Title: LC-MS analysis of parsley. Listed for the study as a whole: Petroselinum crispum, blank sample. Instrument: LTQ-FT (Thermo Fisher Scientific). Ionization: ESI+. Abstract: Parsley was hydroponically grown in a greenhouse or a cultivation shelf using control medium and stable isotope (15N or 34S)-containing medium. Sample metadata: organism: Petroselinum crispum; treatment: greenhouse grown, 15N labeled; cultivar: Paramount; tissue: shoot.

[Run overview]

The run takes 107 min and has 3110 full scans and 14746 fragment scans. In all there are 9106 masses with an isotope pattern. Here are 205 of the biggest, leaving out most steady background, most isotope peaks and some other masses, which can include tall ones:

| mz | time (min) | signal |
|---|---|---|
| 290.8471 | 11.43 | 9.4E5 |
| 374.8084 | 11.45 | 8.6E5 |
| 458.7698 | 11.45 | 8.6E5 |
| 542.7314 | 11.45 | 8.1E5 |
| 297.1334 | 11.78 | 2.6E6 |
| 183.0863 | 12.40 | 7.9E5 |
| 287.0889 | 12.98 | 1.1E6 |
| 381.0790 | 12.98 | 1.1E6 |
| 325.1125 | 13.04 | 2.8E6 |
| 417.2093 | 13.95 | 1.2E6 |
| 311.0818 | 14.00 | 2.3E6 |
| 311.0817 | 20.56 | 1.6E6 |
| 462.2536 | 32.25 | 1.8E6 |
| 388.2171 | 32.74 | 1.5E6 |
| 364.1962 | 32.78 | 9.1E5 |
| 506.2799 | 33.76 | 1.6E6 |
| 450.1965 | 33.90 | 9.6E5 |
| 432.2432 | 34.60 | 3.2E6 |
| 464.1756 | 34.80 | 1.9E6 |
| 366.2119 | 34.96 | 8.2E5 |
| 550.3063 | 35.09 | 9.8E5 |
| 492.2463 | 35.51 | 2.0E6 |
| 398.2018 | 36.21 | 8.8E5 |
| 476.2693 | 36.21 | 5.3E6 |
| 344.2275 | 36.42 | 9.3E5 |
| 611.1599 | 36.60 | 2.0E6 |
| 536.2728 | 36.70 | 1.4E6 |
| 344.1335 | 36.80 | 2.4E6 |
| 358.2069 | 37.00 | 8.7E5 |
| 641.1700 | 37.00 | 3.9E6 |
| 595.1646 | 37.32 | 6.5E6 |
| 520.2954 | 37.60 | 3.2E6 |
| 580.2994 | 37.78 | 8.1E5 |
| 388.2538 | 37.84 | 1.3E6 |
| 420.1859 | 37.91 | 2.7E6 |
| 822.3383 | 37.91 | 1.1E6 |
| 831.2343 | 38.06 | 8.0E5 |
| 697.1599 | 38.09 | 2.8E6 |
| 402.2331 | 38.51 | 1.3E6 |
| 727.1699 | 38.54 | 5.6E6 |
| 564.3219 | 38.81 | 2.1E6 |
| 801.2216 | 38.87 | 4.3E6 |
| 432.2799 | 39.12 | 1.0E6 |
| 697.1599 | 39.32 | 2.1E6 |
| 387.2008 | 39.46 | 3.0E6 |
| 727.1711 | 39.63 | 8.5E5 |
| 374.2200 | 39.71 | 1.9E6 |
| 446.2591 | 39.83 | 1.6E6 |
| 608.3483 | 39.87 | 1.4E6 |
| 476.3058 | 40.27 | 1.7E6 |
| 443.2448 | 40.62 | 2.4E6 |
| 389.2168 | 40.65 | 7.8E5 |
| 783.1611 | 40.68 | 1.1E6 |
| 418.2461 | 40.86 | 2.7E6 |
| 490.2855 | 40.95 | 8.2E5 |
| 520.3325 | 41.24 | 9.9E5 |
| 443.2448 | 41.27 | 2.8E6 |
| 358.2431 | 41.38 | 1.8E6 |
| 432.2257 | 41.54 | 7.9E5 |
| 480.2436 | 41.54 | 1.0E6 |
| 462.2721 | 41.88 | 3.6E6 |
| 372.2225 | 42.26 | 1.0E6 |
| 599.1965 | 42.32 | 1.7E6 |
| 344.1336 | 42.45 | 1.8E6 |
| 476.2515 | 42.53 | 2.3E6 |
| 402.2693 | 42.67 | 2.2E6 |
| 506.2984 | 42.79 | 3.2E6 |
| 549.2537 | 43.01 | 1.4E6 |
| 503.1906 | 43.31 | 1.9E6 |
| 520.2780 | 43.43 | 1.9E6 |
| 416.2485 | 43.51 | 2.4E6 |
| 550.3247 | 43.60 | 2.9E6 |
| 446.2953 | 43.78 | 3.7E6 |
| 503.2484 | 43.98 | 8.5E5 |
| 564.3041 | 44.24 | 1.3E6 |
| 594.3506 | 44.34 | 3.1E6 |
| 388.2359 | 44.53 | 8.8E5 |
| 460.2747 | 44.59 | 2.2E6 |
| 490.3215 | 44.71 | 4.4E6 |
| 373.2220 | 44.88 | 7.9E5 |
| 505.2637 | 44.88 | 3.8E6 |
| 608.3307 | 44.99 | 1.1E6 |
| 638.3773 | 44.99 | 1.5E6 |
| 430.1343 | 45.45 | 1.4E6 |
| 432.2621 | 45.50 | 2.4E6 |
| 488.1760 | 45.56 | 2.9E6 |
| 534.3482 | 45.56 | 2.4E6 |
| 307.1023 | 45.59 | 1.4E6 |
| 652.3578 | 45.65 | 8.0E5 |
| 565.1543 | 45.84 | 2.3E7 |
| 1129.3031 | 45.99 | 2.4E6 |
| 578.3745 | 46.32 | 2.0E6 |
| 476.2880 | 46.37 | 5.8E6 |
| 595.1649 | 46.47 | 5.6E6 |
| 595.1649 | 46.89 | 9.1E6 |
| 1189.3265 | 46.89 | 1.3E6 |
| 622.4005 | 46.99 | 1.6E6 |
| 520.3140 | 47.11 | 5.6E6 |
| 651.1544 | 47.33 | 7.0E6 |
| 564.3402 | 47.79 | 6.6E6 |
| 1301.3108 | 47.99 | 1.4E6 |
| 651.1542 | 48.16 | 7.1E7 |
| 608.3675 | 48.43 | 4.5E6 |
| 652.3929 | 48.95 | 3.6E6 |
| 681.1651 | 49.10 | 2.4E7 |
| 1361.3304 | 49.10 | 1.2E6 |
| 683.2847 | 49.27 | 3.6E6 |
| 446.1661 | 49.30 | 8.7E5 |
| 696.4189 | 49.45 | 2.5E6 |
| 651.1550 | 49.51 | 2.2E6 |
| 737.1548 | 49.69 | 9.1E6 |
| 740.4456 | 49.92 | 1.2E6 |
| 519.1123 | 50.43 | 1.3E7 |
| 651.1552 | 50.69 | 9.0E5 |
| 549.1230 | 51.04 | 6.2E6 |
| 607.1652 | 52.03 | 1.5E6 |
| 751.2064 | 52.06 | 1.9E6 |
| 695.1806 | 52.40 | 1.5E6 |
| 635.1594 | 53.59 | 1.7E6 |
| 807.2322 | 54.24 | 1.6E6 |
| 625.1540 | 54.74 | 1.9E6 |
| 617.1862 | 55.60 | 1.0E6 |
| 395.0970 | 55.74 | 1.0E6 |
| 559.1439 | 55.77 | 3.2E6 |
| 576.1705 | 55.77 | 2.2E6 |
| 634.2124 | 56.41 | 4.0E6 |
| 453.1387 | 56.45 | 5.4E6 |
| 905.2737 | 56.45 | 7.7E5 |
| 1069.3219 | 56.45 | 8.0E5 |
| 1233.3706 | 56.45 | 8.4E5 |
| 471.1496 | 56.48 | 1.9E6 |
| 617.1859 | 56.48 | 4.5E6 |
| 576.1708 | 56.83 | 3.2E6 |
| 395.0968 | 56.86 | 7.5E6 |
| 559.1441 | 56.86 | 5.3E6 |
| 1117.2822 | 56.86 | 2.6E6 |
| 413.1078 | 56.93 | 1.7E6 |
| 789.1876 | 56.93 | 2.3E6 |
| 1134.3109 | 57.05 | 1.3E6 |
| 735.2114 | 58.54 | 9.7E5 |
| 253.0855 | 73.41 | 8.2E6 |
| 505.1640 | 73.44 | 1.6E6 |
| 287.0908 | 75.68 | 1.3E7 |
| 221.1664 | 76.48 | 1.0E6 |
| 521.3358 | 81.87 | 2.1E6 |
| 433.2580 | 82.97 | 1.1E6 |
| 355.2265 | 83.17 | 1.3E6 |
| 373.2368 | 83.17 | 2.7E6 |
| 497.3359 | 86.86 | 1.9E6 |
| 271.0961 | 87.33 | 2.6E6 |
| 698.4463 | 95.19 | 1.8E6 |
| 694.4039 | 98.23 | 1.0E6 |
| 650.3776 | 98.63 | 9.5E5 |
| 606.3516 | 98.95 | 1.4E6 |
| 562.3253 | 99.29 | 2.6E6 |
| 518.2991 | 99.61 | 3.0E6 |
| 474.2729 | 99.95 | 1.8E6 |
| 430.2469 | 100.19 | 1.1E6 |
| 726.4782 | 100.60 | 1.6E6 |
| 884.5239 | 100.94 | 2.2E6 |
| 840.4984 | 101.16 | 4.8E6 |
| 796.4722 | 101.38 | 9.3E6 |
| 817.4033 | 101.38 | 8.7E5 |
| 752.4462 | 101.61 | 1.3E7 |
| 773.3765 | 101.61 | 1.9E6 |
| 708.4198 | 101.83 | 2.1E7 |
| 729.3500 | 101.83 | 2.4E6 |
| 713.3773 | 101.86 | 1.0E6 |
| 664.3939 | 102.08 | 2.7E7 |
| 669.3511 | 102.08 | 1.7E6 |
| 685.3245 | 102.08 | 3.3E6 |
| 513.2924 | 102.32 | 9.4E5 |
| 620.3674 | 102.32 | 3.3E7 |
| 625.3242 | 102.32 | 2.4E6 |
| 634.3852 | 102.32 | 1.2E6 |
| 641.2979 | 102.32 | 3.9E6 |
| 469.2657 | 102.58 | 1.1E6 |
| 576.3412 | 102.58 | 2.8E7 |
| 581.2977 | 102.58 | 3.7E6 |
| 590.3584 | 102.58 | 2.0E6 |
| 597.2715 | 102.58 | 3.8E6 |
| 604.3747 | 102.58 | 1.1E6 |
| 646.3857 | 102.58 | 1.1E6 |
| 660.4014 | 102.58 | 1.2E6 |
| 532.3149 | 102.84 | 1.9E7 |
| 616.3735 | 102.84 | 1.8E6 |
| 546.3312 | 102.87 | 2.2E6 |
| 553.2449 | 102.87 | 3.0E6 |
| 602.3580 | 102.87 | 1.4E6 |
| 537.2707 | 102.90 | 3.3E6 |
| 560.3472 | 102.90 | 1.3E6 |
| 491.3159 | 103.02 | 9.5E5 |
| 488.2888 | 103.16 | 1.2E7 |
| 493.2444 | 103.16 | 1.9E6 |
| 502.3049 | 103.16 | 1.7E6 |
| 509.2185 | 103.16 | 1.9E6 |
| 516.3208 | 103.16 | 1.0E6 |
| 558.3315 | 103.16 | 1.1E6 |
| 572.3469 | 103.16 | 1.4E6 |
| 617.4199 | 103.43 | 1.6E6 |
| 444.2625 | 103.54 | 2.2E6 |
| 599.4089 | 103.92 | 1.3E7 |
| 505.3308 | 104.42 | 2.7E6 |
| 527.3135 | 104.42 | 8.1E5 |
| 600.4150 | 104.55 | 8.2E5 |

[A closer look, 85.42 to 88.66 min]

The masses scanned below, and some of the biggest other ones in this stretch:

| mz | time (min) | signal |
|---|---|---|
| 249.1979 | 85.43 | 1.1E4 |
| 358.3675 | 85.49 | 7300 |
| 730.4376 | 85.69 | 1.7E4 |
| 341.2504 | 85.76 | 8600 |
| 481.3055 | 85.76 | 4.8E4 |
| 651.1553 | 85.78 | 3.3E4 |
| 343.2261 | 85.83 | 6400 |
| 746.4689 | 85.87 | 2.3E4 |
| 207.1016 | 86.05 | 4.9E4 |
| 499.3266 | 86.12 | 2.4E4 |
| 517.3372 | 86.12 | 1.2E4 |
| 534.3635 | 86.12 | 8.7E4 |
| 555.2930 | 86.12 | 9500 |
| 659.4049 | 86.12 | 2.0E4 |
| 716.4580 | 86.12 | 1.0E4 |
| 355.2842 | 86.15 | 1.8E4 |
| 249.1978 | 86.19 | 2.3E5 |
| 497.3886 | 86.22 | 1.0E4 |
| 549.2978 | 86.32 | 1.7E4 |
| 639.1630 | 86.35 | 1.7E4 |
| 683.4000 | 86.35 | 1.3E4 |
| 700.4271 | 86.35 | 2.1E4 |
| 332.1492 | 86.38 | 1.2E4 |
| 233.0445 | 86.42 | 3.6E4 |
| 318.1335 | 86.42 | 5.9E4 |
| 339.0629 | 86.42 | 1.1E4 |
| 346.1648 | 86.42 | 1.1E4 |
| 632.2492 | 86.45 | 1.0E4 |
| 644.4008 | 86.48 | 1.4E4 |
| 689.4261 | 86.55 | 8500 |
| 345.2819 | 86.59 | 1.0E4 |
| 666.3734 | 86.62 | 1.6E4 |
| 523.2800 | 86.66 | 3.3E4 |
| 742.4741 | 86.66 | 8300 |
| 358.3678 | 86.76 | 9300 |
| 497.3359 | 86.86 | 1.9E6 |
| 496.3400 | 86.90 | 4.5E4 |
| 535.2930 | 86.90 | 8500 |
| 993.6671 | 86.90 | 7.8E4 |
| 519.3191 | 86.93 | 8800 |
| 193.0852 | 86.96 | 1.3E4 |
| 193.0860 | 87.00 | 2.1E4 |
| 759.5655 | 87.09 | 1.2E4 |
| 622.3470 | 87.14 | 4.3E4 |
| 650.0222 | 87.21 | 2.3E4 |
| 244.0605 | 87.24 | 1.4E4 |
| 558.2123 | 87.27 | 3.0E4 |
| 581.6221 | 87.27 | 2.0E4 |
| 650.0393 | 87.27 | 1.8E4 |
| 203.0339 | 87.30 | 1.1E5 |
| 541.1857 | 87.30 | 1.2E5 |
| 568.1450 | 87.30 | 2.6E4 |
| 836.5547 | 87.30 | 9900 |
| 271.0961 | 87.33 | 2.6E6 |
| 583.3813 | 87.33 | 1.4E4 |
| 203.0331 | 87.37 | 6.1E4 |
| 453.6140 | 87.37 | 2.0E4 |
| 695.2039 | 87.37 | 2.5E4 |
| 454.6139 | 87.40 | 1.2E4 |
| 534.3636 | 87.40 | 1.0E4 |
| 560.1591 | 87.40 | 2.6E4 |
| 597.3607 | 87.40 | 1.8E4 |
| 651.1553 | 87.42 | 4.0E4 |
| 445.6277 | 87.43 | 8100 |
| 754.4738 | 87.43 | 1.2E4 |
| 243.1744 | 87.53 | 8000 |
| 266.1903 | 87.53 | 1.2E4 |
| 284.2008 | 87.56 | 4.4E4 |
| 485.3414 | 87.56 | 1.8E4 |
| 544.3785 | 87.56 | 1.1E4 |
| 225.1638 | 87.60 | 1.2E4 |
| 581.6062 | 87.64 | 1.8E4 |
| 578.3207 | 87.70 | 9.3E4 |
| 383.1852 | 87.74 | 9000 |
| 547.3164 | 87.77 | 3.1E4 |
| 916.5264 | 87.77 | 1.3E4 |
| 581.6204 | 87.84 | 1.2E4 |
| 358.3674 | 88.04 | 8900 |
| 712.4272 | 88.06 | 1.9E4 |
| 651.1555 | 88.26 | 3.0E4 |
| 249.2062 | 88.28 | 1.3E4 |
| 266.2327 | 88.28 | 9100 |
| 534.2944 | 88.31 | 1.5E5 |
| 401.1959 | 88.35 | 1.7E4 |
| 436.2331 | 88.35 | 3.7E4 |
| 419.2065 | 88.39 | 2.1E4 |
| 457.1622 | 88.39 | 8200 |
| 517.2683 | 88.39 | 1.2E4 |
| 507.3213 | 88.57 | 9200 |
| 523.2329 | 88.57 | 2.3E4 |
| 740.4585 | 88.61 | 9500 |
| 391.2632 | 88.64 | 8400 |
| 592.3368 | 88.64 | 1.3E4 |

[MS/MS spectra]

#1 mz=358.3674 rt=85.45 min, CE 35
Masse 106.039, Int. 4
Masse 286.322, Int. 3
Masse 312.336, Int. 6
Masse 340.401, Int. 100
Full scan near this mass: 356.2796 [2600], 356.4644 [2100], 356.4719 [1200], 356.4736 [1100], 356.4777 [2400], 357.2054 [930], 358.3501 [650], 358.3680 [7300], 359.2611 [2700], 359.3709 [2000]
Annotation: Ion formula probably C22H48NO2+. Some main peaks are unassigned, so the spectrum may be mixed.

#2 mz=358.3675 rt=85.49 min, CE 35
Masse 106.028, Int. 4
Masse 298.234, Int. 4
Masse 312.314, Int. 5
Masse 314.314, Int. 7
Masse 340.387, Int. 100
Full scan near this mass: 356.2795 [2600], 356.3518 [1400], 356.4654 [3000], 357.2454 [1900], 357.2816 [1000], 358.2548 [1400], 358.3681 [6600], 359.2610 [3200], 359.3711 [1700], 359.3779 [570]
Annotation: Ion formula probably C22H48NO2+. Some main peaks are unassigned, so the spectrum may be mixed.

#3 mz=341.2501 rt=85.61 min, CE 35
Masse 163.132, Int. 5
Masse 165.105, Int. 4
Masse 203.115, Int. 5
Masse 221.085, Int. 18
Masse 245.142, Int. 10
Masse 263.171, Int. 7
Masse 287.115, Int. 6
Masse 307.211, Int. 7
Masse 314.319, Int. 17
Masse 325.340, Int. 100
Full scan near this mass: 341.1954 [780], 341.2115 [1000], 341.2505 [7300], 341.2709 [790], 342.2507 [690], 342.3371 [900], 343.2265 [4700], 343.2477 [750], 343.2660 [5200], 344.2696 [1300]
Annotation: Ion formula probably C20H37O2S+. This scan alone may not settle the call. Some main peaks are unassigned, so the spectrum may be mixed.

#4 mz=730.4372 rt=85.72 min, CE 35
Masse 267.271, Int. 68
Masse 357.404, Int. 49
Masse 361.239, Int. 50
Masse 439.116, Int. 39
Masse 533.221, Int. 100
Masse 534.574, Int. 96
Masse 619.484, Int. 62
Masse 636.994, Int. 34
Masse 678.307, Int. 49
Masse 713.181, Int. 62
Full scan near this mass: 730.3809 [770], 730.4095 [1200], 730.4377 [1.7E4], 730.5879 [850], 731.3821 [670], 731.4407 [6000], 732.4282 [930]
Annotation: Ion formula probably C37H64NO13+. Some main peaks are unassigned, so the spectrum may be mixed.

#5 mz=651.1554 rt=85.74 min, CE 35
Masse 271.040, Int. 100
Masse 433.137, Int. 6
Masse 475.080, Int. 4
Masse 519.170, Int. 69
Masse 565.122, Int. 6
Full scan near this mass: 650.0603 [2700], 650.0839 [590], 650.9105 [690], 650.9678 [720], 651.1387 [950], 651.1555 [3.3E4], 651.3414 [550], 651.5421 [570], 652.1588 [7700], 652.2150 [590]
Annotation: Formula candidates: C21H37N2O17P2+, score 0.57. If right, neutral C21H36N2O17P2, [M+H]+.

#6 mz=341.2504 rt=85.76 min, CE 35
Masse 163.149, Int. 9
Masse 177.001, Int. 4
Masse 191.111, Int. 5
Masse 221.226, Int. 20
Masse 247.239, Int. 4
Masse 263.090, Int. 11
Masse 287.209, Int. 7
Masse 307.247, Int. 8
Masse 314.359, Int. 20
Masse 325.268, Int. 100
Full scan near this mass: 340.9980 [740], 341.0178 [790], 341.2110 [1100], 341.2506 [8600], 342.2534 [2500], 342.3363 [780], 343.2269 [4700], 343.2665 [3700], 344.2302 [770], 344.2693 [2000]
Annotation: Ion formula probably C20H37O2S+. This scan alone may not settle the call. Some main peaks are unassigned, so the spectrum may be mixed.

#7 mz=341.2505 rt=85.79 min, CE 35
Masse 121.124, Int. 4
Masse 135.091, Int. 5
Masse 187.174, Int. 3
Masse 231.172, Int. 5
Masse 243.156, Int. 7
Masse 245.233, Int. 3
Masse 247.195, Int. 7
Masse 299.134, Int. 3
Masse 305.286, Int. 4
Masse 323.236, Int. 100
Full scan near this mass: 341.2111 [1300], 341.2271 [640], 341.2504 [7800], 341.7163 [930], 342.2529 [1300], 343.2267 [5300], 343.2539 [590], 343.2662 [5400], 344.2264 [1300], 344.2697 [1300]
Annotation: Ion formula probably C20H37O2S+. This scan alone may not settle the call.

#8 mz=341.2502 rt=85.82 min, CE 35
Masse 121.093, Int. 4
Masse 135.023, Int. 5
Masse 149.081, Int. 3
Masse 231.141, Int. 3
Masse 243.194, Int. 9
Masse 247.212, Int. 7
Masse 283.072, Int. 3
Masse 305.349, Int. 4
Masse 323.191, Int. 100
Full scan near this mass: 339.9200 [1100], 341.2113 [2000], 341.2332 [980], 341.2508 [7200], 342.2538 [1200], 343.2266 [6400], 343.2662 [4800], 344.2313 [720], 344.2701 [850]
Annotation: Ion formula probably C20H37O2S+. This scan alone may not settle the call. Some main peaks are unassigned, so the spectrum may be mixed.

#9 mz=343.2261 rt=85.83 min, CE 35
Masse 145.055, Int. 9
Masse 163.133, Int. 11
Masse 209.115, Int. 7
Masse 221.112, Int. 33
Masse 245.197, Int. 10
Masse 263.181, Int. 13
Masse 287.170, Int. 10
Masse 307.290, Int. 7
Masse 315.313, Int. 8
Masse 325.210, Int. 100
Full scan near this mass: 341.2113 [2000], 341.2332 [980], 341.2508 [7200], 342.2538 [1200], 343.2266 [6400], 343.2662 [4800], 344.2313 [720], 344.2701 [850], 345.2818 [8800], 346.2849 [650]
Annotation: Ion formula probably C22H31O3+. Some main peaks are unassigned, so the spectrum may be mixed.

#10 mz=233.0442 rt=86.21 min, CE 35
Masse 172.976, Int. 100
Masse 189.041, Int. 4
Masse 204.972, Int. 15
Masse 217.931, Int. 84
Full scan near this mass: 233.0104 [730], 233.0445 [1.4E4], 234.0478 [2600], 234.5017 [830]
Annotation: Reads as inorganic or metal-containing ion. Confidence 0.65.

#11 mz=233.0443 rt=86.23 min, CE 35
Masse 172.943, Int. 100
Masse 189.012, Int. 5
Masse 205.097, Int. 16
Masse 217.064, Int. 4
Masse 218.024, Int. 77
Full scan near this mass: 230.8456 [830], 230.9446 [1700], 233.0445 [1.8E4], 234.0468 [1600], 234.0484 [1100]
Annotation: Reads as inorganic or metal-containing ion. This scan alone may not settle the call. Confidence 0.78.

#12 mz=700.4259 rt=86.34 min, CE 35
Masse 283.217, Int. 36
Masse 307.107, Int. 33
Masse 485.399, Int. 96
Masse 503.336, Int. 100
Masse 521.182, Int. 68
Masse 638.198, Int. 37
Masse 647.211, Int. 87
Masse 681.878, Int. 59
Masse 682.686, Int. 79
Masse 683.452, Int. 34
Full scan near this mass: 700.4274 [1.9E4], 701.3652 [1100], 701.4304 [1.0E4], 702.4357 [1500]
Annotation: Ion formula probably C36H62NO12+. Some main peaks are unassigned, so the spectrum may be mixed.

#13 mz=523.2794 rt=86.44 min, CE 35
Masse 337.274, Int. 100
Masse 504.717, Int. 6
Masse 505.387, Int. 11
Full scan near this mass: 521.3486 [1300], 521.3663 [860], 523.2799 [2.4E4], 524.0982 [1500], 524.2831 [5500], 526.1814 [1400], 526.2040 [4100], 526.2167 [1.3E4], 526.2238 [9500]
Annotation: Formula candidates: C30H39N2O6+, score 0.20.

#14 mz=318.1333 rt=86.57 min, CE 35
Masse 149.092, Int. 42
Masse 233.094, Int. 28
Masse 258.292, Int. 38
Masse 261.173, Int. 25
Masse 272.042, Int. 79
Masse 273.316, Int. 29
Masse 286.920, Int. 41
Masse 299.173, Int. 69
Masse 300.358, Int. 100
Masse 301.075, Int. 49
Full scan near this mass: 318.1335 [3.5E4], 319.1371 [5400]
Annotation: Unknown.

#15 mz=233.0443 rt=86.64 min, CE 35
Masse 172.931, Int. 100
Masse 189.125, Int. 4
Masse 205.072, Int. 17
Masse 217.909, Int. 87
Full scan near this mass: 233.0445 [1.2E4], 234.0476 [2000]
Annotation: Reads as inorganic or metal-containing ion. Confidence 0.65.

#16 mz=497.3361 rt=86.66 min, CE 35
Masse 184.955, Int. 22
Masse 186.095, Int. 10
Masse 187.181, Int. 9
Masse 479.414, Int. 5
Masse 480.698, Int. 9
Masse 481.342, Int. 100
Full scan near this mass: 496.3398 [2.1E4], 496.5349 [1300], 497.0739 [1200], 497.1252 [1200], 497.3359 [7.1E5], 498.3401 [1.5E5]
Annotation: Formula candidates: C22H49N4O6S+, score 0.18.

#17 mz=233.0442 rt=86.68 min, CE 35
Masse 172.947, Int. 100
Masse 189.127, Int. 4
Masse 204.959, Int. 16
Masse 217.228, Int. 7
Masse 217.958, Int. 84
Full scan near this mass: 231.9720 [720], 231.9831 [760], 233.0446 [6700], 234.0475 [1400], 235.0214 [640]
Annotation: Reads as inorganic or metal-containing ion. Confidence 0.65.

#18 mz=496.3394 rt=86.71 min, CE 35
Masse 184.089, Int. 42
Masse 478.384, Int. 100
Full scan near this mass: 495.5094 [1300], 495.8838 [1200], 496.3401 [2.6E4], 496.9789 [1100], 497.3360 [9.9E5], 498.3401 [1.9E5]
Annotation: Ion formula probably C24H51NO7P+. Some main peaks are unassigned, so the spectrum may be mixed.

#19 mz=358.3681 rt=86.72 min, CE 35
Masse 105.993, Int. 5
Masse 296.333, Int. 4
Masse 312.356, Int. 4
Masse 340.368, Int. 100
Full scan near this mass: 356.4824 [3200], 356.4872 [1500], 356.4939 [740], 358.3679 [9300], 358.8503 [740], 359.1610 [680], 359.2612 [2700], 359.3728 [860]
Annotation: Ion formula probably C22H48NO2+. Some main peaks are unassigned, so the spectrum may be mixed.

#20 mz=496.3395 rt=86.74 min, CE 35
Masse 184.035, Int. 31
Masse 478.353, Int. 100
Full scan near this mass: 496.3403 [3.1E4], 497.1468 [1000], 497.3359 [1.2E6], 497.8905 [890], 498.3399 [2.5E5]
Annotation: Ion formula probably C24H51NO7P+. This scan alone may not settle the call. Some main peaks are unassigned, so the spectrum may be mixed.

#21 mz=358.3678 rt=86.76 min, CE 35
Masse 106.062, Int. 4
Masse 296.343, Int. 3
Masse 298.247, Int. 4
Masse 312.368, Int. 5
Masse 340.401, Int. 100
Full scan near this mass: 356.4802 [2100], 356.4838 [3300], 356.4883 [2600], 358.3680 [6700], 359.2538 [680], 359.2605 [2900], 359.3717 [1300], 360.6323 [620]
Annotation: Ion formula probably C22H48NO2+. Some main peaks are unassigned, so the spectrum may be mixed.

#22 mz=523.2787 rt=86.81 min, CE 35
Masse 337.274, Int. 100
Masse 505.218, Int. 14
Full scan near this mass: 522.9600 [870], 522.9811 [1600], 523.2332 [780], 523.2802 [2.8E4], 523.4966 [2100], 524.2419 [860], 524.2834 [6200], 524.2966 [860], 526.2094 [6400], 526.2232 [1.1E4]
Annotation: Formula candidates: C22H43N4O8S+, score 0.22.

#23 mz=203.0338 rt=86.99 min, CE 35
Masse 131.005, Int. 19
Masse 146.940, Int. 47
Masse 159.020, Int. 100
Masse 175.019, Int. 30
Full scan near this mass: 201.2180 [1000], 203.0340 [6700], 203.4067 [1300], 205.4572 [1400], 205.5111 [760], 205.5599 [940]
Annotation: Ion formula C11H7O4+; adduct and structure open. This scan alone may not settle the call. Some main peaks are unassigned, so the spectrum may be mixed.

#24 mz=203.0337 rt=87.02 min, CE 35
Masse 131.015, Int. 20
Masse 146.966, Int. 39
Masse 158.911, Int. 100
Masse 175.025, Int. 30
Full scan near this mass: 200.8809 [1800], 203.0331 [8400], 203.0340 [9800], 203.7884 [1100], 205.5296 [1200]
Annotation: Ion formula C11H7O4+; adduct and structure open. This scan alone may not settle the call. Some main peaks are unassigned, so the spectrum may be mixed.

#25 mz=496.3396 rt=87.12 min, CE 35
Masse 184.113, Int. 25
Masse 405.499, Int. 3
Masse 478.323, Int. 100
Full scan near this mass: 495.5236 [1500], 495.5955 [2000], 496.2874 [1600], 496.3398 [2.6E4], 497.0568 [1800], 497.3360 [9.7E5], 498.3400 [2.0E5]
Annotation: Ion formula probably C24H51NO7P+. This scan alone may not settle the call.

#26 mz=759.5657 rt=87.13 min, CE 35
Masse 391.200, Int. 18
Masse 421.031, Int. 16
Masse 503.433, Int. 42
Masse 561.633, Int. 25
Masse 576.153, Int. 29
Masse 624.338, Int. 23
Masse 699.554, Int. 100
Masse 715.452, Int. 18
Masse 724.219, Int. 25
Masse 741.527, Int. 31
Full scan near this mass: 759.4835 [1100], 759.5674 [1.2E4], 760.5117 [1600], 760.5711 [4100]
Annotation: Formula candidates: C41H80N2O8P+, score 0.10.

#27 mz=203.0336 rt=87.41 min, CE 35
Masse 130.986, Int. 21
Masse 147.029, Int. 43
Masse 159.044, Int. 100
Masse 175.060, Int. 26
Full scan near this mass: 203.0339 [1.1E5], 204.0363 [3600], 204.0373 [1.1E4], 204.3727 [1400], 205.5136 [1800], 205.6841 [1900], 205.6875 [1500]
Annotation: Ion formula probably C11H7O4+. Confidence 0.89.
Candidates for C11H6O4 [M+H]+, with the chance of each:
- Bergaptol, O=c1ccc2c(O)c3ccoc3cc2o1 (0.26)
- something else (0.74)
Peak formulas, by exact mass:
- 159.044 = C10H7O2+ (CO2 lost)

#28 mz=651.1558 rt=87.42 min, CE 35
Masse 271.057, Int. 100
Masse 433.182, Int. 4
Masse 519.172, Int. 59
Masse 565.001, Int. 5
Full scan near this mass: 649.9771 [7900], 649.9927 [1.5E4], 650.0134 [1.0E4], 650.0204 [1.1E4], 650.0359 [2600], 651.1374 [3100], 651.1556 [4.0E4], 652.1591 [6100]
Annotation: Formula candidates: C21H37N2O17P2+, score 0.20.

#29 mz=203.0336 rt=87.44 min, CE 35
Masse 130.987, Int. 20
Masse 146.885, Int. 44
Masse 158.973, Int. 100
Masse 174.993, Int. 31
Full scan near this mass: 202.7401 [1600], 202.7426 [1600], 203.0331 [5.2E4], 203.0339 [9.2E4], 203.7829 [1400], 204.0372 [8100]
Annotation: Reads as inorganic or metal-containing ion. Confidence 0.65.

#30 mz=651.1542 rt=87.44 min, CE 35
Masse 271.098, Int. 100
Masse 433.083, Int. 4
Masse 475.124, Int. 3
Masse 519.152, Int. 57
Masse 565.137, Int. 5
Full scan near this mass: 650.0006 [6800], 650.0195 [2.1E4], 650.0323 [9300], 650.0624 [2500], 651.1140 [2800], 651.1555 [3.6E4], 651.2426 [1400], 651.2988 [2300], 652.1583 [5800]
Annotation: Formula candidates: C27H32NaO17+, score 0.11.

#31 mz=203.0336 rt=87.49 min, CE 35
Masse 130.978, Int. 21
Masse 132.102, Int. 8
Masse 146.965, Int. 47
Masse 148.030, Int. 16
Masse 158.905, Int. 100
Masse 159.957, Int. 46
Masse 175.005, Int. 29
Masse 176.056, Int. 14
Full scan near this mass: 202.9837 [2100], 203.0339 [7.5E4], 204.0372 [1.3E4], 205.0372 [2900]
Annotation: Ion formula probably C11H7O4+. This scan alone may not settle the call. Some main peaks are unassigned, so the spectrum may be mixed.

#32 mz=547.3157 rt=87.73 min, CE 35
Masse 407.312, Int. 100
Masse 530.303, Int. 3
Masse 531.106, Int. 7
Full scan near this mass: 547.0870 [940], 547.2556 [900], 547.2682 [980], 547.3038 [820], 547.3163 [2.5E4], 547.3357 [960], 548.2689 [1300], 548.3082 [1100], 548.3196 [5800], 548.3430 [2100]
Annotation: Formula candidates: C34H44FN2OS+, score 0.23.

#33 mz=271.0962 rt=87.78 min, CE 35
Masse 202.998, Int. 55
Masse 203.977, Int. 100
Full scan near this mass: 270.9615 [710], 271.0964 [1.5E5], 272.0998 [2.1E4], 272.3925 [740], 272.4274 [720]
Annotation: Ion formula C16H15O4+; adduct and structure open. This scan alone may not settle the call. Some main peaks are unassigned, so the spectrum may be mixed.

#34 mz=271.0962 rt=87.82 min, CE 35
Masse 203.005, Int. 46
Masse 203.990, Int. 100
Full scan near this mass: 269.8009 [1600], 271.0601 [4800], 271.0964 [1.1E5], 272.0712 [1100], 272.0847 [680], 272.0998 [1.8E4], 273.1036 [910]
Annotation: Ion formula C16H15O4+; adduct and structure open. This scan alone may not settle the call. Some main peaks are unassigned, so the spectrum may be mixed.

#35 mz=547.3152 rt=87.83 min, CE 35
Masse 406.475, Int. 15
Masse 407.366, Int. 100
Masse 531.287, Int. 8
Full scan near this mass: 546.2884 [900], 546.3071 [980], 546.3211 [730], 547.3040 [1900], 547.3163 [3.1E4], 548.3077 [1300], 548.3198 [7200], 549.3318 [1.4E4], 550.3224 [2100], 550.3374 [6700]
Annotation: Formula candidates: C24H53O9P2+, score 0.34; C29H49NaO6P+, score 0.17; C26H53KO7P+, score 0.09.

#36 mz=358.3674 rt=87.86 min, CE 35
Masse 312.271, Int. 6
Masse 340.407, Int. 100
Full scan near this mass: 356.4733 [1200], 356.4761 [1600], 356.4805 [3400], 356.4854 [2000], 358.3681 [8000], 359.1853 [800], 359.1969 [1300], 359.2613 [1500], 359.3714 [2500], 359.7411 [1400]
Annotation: Ion formula probably C22H48NO2+. This scan alone may not settle the call. Some main peaks are unassigned, so the spectrum may be mixed.

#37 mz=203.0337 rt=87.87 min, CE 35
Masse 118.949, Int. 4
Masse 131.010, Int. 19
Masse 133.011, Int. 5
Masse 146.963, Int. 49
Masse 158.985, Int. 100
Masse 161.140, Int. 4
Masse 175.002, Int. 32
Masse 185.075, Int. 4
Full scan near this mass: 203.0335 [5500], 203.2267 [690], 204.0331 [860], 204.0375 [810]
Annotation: Reads as inorganic or metal-containing ion. This scan alone may not settle the call. Confidence 0.78.

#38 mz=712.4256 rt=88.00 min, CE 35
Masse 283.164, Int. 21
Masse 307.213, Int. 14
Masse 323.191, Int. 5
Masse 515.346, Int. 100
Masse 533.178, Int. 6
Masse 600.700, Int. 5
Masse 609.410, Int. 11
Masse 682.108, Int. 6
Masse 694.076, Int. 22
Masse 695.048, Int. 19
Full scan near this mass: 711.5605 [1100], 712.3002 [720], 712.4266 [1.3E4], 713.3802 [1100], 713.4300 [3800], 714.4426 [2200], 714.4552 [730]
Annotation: Ion formula probably C37H62NO12+. Confidence 0.54.
Peak formulas, by exact mass:
- 307.213 = C18H29NO3+•
- 515.346 = C27H49NO8+•

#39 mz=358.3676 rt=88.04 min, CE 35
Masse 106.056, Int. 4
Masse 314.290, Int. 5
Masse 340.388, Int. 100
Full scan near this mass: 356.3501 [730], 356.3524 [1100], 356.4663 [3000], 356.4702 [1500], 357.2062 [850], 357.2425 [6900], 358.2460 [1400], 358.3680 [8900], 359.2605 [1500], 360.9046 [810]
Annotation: Ion formula probably C22H48NO2+. Some main peaks are unassigned, so the spectrum may be mixed.

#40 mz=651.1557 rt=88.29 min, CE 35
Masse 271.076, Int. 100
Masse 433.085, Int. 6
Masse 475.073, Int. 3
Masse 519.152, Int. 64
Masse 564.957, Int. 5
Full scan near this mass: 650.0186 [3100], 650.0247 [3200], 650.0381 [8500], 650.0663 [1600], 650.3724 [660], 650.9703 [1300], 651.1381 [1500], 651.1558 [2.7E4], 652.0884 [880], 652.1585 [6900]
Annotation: Formula candidates: C21H37N2O17P2+, score 0.42.

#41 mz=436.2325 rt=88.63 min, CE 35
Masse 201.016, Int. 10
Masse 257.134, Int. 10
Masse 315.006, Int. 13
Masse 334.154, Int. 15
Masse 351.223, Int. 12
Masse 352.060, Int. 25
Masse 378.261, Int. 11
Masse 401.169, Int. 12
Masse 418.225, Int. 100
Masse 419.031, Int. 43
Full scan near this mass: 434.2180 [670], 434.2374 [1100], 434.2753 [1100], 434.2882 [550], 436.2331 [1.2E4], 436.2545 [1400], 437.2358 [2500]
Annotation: Ion formula probably C23H34NO7+. Some main peaks are unassigned, so the spectrum may be mixed.

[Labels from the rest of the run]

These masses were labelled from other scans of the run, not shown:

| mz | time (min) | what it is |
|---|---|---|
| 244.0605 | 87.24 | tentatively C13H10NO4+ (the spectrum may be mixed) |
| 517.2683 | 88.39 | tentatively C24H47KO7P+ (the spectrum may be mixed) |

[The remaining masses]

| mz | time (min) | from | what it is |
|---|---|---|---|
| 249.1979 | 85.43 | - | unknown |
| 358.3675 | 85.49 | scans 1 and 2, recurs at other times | tentatively C22H48NO2+ (the spectrum may be mixed) (perhaps background, or a peak's tail) |
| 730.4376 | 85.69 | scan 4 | tentatively C37H64NO13+ (the spectrum may be mixed) |
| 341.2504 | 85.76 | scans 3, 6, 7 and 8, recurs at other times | tentatively C20H37O2S+ (the spectrum may be mixed) (perhaps background, or a peak's tail) |
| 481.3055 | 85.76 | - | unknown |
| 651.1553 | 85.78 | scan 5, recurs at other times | unknown (perhaps background, or a peak's tail) |
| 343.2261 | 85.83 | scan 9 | tentatively C22H31O3+ (the spectrum may be mixed) |
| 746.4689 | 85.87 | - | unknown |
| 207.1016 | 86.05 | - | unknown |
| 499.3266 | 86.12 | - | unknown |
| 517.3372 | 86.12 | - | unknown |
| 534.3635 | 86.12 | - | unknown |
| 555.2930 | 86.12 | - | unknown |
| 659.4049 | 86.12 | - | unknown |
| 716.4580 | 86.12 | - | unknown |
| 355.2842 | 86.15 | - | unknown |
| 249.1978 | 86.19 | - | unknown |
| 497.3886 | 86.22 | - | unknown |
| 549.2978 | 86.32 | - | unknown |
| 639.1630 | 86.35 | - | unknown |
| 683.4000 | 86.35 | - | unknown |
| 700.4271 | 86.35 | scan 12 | tentatively C36H62NO12+ (the spectrum may be mixed) |
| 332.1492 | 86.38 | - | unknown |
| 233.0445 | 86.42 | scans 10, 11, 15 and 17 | probably an inorganic or metal-containing ion |
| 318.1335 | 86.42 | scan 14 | unknown |
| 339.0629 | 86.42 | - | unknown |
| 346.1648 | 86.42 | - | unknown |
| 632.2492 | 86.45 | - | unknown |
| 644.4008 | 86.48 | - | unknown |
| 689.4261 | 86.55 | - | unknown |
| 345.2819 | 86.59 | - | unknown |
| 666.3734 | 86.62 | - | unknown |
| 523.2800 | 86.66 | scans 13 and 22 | unknown |
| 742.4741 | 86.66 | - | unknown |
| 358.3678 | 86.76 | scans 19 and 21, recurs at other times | tentatively C22H48NO2+ (the spectrum may be mixed) (perhaps background, or a peak's tail) |
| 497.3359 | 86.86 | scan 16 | unknown |
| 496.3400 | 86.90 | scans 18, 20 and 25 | tentatively C24H51NO7P+ (the spectrum may be mixed) |
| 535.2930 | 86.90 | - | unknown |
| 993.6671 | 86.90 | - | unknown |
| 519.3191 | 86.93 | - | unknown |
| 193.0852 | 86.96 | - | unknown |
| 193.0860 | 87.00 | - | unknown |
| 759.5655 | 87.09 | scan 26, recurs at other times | unknown (perhaps background, or a peak's tail) |
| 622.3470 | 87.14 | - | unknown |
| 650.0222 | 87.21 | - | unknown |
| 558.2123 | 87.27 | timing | probably [2M+NH4]+ of the molecule that gives 271.0961 (C16H14O4) |
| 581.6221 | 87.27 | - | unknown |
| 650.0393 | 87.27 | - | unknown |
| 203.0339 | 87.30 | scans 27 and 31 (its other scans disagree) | tentatively C11H7O4+ |
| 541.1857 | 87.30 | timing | probably [2M+H]+ of the molecule that gives 271.0961 (C16H14O4) |
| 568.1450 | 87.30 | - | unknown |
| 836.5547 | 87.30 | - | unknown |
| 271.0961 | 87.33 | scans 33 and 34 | probably C16H15O4+ (the spectrum may be mixed), which with 541.1857 and 558.2123 fits [M+H]+ of C16H14O4 |
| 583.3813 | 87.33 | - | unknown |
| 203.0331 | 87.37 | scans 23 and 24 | probably C11H7O4+ (the spectrum may be mixed) |
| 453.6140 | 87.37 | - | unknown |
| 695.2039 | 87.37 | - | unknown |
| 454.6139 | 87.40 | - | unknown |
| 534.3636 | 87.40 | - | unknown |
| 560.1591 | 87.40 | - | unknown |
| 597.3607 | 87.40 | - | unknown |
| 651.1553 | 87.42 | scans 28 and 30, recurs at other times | unknown (perhaps background, or a peak's tail) |
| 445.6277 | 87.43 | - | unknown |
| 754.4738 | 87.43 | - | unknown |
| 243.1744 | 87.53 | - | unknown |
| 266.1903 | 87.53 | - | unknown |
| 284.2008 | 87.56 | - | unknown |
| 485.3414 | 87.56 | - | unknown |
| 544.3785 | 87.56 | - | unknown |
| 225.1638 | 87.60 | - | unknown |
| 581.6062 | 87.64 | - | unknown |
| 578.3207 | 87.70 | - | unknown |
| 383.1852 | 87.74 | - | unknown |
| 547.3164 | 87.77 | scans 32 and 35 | unknown |
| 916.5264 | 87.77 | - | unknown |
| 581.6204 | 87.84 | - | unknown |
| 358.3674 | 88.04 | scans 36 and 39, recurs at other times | tentatively C22H48NO2+ (the spectrum may be mixed) (perhaps background, or a peak's tail) |
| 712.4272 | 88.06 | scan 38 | tentatively C37H62NO12+ |
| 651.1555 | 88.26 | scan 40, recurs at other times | unknown (perhaps background, or a peak's tail) |
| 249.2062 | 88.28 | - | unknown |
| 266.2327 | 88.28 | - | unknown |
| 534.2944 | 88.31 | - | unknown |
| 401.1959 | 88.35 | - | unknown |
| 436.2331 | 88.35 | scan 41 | tentatively C23H34NO7+ (the spectrum may be mixed), which with 419.2065 and 457.1622 fits [M+NH4]+ of C23H30O7 |
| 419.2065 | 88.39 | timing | probably [M+H]+ of the molecule that gives 436.2331 (tentatively C23H30O7) |
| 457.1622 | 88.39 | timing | probably [M+K]+ of the molecule that gives 436.2331 (tentatively C23H30O7) |
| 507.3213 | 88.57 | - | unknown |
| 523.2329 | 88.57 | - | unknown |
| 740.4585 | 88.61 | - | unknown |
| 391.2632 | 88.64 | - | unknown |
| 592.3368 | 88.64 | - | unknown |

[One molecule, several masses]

- At 87.33 min, 3 masses probably come from one molecule, C16H14O4: 271.0961 [M+H]+, 541.1857 [2M+H]+ and 558.2123 [2M+NH4]+.
- At 88.35 min, 3 masses probably come from one molecule, C23H30O7: 436.2331 [M+NH4]+, 419.2065 [M+H]+ and 457.1622 [M+K]+.